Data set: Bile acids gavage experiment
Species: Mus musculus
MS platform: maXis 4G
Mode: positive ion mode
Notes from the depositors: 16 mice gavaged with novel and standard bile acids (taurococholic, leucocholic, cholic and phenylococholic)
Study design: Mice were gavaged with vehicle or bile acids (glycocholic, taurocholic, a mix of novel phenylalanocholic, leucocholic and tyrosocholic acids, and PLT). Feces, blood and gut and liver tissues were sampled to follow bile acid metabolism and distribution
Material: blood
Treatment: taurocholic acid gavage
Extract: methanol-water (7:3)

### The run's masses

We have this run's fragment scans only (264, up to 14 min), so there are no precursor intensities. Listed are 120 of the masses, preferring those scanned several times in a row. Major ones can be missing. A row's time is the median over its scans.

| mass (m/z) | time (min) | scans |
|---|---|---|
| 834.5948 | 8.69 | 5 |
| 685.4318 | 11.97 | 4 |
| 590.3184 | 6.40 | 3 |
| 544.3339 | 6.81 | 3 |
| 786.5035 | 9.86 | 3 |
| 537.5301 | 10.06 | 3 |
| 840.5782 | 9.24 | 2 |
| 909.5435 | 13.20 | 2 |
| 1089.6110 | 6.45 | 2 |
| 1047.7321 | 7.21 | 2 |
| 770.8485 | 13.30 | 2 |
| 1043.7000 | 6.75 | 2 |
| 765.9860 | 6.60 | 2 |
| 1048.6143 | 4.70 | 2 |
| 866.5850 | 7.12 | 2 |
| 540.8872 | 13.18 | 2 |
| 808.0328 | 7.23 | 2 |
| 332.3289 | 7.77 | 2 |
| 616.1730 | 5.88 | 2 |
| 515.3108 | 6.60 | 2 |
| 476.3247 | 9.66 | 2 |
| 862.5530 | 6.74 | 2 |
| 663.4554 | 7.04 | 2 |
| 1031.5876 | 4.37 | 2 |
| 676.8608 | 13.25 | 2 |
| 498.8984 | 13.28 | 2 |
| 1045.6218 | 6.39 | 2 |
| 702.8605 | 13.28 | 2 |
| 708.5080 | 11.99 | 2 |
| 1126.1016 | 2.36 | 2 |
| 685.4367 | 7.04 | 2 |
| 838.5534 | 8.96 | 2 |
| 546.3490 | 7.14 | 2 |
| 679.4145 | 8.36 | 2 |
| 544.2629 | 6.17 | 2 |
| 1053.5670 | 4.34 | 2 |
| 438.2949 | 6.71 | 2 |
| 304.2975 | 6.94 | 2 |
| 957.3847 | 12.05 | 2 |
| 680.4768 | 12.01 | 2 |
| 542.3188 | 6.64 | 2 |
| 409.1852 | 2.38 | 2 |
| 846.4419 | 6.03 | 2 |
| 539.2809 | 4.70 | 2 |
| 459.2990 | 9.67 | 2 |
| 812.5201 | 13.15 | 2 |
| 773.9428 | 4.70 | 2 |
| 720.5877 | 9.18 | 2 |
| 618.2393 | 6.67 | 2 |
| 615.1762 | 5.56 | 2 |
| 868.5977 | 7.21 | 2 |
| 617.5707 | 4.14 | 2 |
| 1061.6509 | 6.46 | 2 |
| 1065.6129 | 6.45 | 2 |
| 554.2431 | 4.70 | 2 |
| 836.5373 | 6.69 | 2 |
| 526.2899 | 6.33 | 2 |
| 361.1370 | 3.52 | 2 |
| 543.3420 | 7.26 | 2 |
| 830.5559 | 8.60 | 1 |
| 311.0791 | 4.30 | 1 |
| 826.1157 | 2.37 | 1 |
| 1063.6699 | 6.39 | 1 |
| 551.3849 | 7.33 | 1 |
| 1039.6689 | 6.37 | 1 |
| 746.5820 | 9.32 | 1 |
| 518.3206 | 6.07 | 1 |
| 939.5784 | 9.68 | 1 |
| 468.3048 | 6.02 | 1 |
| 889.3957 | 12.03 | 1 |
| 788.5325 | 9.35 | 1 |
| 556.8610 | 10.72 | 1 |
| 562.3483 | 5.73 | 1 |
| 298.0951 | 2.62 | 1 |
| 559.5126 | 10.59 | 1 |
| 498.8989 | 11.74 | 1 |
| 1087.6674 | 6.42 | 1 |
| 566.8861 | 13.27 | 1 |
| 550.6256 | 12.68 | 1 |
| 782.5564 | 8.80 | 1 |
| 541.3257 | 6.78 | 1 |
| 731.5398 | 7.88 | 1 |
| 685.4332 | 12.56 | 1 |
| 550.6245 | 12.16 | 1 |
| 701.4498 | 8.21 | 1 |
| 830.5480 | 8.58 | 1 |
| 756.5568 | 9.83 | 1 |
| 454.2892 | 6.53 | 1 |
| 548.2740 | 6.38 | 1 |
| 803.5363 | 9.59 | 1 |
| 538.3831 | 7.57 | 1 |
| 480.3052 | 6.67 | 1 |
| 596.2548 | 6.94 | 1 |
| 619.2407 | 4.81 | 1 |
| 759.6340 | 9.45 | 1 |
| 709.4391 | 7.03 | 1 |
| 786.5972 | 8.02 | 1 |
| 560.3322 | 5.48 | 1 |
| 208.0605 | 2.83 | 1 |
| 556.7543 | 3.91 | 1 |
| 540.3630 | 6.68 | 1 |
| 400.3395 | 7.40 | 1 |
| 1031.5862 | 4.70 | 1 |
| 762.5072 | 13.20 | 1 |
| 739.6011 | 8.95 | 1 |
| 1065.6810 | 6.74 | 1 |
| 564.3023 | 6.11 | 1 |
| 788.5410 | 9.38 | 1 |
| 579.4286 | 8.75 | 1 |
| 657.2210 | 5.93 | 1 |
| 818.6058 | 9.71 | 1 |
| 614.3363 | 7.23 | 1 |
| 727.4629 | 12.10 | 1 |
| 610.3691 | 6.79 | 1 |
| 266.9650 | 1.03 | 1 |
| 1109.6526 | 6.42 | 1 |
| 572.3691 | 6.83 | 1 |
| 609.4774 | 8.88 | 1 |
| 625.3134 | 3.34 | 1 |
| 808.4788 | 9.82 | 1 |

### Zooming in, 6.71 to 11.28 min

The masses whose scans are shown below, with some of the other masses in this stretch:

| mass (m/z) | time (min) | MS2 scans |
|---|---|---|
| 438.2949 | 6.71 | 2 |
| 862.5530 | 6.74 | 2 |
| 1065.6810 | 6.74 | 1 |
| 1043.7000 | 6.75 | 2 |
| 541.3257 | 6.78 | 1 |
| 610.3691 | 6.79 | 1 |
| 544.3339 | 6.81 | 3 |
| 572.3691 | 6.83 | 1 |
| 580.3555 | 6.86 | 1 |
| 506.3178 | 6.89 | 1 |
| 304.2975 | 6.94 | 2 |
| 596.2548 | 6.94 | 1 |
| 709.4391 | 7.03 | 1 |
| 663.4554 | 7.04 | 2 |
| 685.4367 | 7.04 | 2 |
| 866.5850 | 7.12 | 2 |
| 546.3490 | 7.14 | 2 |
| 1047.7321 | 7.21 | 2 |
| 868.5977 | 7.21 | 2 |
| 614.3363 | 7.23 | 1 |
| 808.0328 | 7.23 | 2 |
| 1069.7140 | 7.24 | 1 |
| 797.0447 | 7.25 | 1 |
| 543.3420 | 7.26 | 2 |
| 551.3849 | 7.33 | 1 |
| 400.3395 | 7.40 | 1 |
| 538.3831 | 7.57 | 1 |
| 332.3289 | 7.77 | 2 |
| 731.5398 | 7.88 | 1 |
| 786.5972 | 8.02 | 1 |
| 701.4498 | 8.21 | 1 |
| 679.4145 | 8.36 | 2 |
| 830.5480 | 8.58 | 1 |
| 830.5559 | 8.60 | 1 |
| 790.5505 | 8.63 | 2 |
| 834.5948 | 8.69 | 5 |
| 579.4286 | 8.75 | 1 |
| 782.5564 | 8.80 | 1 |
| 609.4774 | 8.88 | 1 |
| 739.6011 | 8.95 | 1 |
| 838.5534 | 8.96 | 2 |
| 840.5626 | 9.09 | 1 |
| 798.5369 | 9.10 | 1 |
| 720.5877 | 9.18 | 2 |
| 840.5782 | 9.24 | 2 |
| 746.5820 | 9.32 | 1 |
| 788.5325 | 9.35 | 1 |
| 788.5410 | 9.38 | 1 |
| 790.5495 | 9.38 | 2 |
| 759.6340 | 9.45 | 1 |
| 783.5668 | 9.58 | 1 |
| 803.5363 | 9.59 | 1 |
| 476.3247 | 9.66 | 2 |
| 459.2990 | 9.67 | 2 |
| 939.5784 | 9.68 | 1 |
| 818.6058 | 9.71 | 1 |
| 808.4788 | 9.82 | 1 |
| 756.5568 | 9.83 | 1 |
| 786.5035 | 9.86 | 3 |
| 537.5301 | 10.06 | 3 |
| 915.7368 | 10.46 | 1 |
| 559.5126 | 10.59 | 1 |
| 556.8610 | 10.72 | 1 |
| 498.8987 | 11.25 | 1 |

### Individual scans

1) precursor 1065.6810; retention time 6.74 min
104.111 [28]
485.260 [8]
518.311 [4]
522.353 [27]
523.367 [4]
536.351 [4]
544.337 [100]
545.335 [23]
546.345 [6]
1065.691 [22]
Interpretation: The ion is C52H104N2NaO14P2+. Some main peaks are unassigned, so the spectrum may be mixed.

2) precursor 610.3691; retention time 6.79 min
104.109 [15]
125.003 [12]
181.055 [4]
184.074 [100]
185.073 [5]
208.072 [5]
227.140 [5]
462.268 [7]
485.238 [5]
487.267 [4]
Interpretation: C29H57NO10P+; most likely C29H56NO10P as [M+H]+. No structure assigned. Class: Glycerophospholipids.

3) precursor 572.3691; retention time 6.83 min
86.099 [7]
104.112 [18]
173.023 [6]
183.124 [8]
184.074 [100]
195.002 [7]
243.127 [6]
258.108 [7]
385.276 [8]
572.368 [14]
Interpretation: Tentatively the lipid LPC 22:4 (C30H54NO7P, [M+H]+).

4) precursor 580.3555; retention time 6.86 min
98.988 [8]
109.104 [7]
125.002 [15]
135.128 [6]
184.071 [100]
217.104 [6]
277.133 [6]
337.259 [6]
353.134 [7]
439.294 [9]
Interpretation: Formula candidates: C26H56NNaO9P+, score 0.12.

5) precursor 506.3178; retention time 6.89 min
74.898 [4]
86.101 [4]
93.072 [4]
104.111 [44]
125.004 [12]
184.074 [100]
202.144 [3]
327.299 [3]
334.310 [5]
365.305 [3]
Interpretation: C25H49NO7P+; most likely C25H48NO7P as [M+H]+. No structure assigned. Class: Glycerophospholipids.

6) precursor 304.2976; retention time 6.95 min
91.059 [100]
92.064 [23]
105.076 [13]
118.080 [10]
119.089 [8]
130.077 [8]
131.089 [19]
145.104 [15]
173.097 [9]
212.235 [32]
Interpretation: The ion is C21H38N+. Some main peaks are unassigned, so the spectrum may be mixed.

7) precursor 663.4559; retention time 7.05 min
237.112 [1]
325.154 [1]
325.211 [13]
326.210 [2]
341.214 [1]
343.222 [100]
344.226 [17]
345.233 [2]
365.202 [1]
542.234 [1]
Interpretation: The ion is C40H64NaO6+. This scan alone may not settle the call.

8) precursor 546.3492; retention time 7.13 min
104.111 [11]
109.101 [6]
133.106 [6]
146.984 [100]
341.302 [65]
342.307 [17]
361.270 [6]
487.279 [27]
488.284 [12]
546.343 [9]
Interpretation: C26H54NNaO7P+; most likely C26H54NO7P as [M+Na]+. No structure assigned. Class: Glycerophospholipids.

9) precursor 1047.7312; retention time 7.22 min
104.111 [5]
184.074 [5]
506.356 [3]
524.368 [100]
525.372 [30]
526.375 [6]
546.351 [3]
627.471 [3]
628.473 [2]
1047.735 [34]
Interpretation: Appears at about the same time as scan 8, and the two masses fit one molecule, C26H54NO7P, as [M+Na]+ there and [2M+H]+ here. The ion is then C52H109N2O14P2+.

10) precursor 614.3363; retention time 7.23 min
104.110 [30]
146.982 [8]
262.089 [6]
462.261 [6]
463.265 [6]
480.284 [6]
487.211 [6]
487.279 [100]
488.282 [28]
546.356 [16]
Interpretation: Best ion formula, uncertain: C29H54NNaO9P+. Another ion of the same compound would help confirm this.

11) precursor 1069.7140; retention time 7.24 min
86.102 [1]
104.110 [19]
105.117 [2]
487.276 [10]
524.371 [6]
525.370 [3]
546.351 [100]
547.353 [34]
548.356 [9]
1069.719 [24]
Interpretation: The ion is C52H108N2NaO14P2+. Another ion of the same compound would help confirm this. Some main peaks are unassigned, so the spectrum may be mixed.

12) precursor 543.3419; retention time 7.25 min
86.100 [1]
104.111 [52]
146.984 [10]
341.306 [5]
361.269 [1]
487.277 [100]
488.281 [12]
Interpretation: Tentatively the lipid LPS 18:0 (C24H48NO9P, [M+NH4]+). Another ion of the same compound would help confirm this.

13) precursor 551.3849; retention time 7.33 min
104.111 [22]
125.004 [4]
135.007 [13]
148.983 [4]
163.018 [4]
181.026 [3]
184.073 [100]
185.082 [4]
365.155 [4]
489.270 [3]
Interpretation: Probably LPC 20:1, C28H56NO7P, as [M+H]+. The selected precursor is its M+1 isotope peak.

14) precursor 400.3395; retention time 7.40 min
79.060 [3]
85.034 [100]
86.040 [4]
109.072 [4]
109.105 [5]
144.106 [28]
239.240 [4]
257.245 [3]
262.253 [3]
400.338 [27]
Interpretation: Best ion formula, uncertain: C23H46NO4+. Some main peaks are unassigned, so the spectrum may be mixed.

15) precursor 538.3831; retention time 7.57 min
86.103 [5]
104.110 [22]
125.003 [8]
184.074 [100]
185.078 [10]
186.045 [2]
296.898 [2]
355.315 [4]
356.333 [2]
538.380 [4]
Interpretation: Tentatively the lipid LPC 19:0 (C27H56NO7P, [M+H]+).

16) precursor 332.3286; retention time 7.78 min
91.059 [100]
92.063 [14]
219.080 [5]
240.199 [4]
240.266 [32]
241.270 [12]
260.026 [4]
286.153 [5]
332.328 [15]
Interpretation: The ion is C23H42N+. This scan alone may not settle the call. Some main peaks are unassigned, so the spectrum may be mixed.

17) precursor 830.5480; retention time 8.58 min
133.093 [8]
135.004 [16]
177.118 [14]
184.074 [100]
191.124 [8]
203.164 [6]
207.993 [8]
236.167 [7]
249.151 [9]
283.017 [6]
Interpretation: Assigned product ions: 283.017 C15H8O4P+, 203.164 C11H23O3+. Best ion formula, uncertain: C44H81NO11P+. Class: Glycerophospholipids.

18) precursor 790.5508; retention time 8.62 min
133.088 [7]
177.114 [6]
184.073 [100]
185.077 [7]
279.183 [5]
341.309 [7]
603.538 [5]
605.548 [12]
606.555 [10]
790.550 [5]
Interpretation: Best ion formula, uncertain: C42H81NO10P+. Class: Glycerophospholipids.

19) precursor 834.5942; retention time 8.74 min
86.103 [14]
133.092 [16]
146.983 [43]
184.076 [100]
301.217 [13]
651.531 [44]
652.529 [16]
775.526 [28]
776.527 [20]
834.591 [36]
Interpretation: Probably PC 40:6, C48H84NO8P, as [M+H]+.

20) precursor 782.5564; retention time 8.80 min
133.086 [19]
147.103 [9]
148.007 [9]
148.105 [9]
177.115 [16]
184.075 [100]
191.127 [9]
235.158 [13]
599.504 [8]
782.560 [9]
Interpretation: Best ion formula, uncertain: C42H82NNaO8P+. This scan alone may not settle the call.

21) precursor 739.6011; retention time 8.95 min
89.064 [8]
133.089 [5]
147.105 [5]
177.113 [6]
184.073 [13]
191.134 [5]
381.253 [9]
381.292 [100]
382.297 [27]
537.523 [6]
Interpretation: The ion is C42H84NaO8+. This scan alone may not settle the call. Some main peaks are unassigned, so the spectrum may be mixed.

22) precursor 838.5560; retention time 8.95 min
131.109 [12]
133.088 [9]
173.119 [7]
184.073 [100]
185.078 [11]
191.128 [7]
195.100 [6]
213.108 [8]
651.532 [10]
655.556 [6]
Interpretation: Best ion formula, uncertain: C46H81NO10P+. Class: Glycerophospholipids.

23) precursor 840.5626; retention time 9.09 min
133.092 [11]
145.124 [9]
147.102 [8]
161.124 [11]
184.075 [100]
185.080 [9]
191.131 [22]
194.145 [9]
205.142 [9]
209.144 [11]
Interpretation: Low-mass fragments fit 145.124 C8H17O2+.

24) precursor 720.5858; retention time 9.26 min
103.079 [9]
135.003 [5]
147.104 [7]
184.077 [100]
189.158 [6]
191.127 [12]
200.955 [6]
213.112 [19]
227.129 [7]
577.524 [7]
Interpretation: Peaks explained: 213.112 C11H17O4+, 191.127 C9H19O4+. C40H83NO7P+; most likely C40H82NO7P as [M+H]+. No structure assigned. Class: Glycerophospholipids.

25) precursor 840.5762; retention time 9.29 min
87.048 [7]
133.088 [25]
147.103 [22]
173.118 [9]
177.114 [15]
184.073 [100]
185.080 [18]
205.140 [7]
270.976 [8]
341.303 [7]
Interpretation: Best ion formula, uncertain: C46H83NO10P+. This scan alone may not settle the call.

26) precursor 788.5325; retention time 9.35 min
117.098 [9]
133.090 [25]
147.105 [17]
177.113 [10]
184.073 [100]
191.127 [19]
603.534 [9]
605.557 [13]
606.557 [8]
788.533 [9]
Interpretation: C42H79NO10P+; most likely C42H78NO10P as [M+H]+. No structure assigned. Class: Glycerophospholipids. This scan alone may not settle the call.

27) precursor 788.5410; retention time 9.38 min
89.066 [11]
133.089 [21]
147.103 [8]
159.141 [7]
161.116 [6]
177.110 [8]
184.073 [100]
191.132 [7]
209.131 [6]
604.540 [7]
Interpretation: C42H79NO10P+; most likely C42H78NO10P as [M+H]+. No structure assigned. Class: Glycerophospholipids.

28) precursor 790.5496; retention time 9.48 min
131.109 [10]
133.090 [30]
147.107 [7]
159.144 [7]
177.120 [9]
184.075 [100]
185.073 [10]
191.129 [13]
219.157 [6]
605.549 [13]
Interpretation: Best ion formula, uncertain: C42H81NO10P+. This scan alone may not settle the call.

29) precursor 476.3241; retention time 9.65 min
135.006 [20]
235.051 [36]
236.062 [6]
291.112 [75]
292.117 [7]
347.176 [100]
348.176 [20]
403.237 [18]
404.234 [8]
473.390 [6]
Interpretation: Best ion formula, uncertain: C28H47NO3P+. Class: Benzene and substituted derivatives. This scan alone may not settle the call.
Chance of each structure for C28H43O3P [M+NH4]+: 0.28 bis(2,4-ditert-butylphenyl) hydrogen phosphite, CC(C)(C)c1ccc(OP(O)Oc2ccc(C(C)(C)C)cc2C(C)(C)C)c(C(C)(C)C)c1; 0.72 other

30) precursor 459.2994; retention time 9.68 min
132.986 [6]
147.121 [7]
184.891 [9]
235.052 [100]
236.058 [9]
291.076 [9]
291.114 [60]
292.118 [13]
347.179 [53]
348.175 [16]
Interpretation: Assigned product ions: 347.179 C20H28O3P+, 291.114 C16H20O3P+, 235.052 C12H12O3P+. C28H44O3P+; most likely C28H43O3P as [M+H]+. No structure assigned. Class: Benzene and substituted derivatives.
Chance of each structure for C28H43O3P [M+H]+: 0.49 bis(2,4-ditert-butylphenyl) hydrogen phosphite, CC(C)(C)c1ccc(OP(O)Oc2ccc(C(C)(C)C)cc2C(C)(C)C)c(C(C)(C)C)c1; 0.03 bis(3,5-ditert-butylphenyl) hydrogen phosphite, CC(C)(C)c1cc(OP(O)Oc2cc(C(C)(C)C)cc(C(C)(C)C)c2)cc(C(C)(C)C)c1; 0.03 bis(3,4-ditert-butylphenyl) hydrogen phosphite, CC(C)(C)c1ccc(OP(O)Oc2ccc(C(C)(C)C)c(C(C)(C)C)c2)cc1C(C)(C)C; 0.45 other

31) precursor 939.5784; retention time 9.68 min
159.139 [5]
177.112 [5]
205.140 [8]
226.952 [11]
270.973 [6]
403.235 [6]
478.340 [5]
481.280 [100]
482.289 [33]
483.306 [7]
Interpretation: Elutes with scan 30, and the two masses fit one molecule, C28H43O3P, as [M+H]+ there and [2M+Na]+ here. So this ion is probably C56H86NaO6P2+.

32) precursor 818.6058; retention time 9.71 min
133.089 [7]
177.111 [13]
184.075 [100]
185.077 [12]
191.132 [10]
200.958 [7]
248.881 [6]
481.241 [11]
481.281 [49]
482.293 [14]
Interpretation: C48H85NO7P+; most likely C48H84NO7P as [M+H]+. No structure assigned. This scan alone may not settle the call.

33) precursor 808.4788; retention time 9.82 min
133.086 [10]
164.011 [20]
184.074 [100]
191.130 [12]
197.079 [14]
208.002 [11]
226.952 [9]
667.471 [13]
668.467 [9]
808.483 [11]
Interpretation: Best ion formula, uncertain: C45H72NNaO8P+. Another ion of the same compound would help confirm this.

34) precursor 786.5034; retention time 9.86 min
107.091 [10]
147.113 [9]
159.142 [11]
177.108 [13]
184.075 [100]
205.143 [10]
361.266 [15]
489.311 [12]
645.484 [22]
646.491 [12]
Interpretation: Assigned ions: 489.311 C29H46O4P+, 205.143 C10H21O4+. Best ion formula, uncertain: C45H73NO8P+. Class: Glycerophospholipids.

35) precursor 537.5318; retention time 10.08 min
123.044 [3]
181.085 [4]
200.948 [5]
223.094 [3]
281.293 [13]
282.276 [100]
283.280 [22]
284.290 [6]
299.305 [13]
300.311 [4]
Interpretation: The ion is C34H69N2O2+. This scan alone may not settle the call.

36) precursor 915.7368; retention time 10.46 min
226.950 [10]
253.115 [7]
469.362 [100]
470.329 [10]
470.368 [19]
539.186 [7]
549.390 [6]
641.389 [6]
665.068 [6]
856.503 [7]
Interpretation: Assigned product ions: 549.390 C34H54NaO4+, 469.362 C29H50NaO3+. Best ion formula, uncertain: C58H100NaO6+.

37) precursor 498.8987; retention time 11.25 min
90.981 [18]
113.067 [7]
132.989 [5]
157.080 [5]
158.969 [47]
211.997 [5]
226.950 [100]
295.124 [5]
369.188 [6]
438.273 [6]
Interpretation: Reads as salt cluster ion.

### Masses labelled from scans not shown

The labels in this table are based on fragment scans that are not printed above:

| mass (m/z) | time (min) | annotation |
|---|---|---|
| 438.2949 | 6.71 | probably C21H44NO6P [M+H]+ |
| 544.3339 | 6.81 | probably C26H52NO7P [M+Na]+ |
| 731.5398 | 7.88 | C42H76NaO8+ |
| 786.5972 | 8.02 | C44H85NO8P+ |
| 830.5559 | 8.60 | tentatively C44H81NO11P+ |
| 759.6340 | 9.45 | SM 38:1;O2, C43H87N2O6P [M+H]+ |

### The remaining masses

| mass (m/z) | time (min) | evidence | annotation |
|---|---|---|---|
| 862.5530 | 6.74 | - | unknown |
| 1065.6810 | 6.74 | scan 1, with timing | probably [2M+Na]+ of the molecule that gives 544.3339 (C26H52NO7P) |
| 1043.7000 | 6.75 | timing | probably [2M+H]+ of the molecule that gives 544.3339 (C26H52NO7P) |
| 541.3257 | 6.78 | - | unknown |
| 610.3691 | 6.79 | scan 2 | probably C29H56NO10P [M+H]+ |
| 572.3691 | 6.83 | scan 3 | tentatively LPC 22:4, C30H54NO7P [M+H]+ |
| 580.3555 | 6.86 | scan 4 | unknown |
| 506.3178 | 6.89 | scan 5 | probably C25H48NO7P [M+H]+ |
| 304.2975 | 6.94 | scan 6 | probably C21H38N+ (the spectrum may be mixed) |
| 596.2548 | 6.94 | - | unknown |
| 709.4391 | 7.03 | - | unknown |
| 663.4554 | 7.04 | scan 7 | probably C40H64NaO6+ |
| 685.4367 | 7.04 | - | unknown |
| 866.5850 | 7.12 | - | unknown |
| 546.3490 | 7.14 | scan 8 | probably C26H54NO7P [M+Na]+ |
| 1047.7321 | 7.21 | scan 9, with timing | probably [2M+H]+ of the molecule that gives 546.3490 (C26H54NO7P) |
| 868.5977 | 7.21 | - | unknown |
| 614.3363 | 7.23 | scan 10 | tentatively C29H54NNaO9P+ |
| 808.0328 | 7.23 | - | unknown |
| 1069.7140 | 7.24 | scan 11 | probably C52H108N2NaO14P2+ (the spectrum may be mixed) |
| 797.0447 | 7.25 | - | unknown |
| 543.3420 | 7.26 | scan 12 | tentatively LPS 18:0, C24H48NO9P [M+NH4]+ |
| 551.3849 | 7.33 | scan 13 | perhaps an isotope peak of C28H57NO7P+ |
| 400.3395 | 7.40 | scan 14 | tentatively C23H46NO4+ (the spectrum may be mixed) |
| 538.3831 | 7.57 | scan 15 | tentatively LPC 19:0, C27H56NO7P [M+H]+ |
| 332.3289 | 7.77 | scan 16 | probably C23H42N+ (the spectrum may be mixed) |
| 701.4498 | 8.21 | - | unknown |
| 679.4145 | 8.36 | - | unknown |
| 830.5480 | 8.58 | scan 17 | tentatively C44H81NO11P+ |
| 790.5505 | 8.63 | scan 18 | tentatively C42H81NO10P+ |
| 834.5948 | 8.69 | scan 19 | likely PC 40:6, C48H84NO8P [M+H]+ |
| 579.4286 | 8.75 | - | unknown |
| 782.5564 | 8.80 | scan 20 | tentatively C42H82NNaO8P+ |
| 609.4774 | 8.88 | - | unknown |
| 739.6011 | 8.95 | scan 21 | probably C42H84NaO8+ (the spectrum may be mixed) |
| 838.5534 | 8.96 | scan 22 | tentatively C46H81NO10P+ |
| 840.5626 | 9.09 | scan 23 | unknown |
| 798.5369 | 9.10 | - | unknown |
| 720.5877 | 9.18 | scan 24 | probably C40H82NO7P [M+H]+ |
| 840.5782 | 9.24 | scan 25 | tentatively C46H83NO10P+ |
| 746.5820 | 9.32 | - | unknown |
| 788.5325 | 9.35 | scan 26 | probably C42H78NO10P [M+H]+ |
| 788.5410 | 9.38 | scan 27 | probably C42H78NO10P [M+H]+ |
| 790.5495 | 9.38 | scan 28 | tentatively C42H81NO10P+ |
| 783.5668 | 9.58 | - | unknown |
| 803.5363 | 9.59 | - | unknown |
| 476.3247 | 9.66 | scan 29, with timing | probably [M+NH4]+ of the molecule that gives 459.2990 (C28H43O3P) |
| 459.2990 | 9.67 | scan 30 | probably C28H43O3P [M+H]+ |
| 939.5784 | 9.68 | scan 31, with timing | probably [2M+Na]+ of the molecule that gives 459.2990 (C28H43O3P) |
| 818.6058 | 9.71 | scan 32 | probably C48H84NO7P [M+H]+ |
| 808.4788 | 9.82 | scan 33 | tentatively C45H72NNaO8P+ |
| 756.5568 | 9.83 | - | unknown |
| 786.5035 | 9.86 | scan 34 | tentatively C45H73NO8P+ |
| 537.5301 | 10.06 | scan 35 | probably C34H69N2O2+ |
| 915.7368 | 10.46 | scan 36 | tentatively C58H100NaO6+ |
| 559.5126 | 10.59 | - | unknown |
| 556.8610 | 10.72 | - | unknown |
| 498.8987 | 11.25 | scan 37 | probably a salt cluster ion |

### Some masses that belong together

- At 6.81 min, 3 masses probably come from one molecule, C26H52NO7P: 544.3339 [M+Na]+, 1043.7000 [2M+H]+ and 1065.6810 [2M+Na]+.
- At 7.14 min, 2 masses probably come from one molecule, C26H54NO7P: 546.3490 [M+Na]+ and 1047.7321 [2M+H]+.
- At 9.67 min, 3 masses probably come from one molecule, C28H43O3P: 459.2990 [M+H]+, 476.3247 [M+NH4]+ and 939.5784 [2M+Na]+.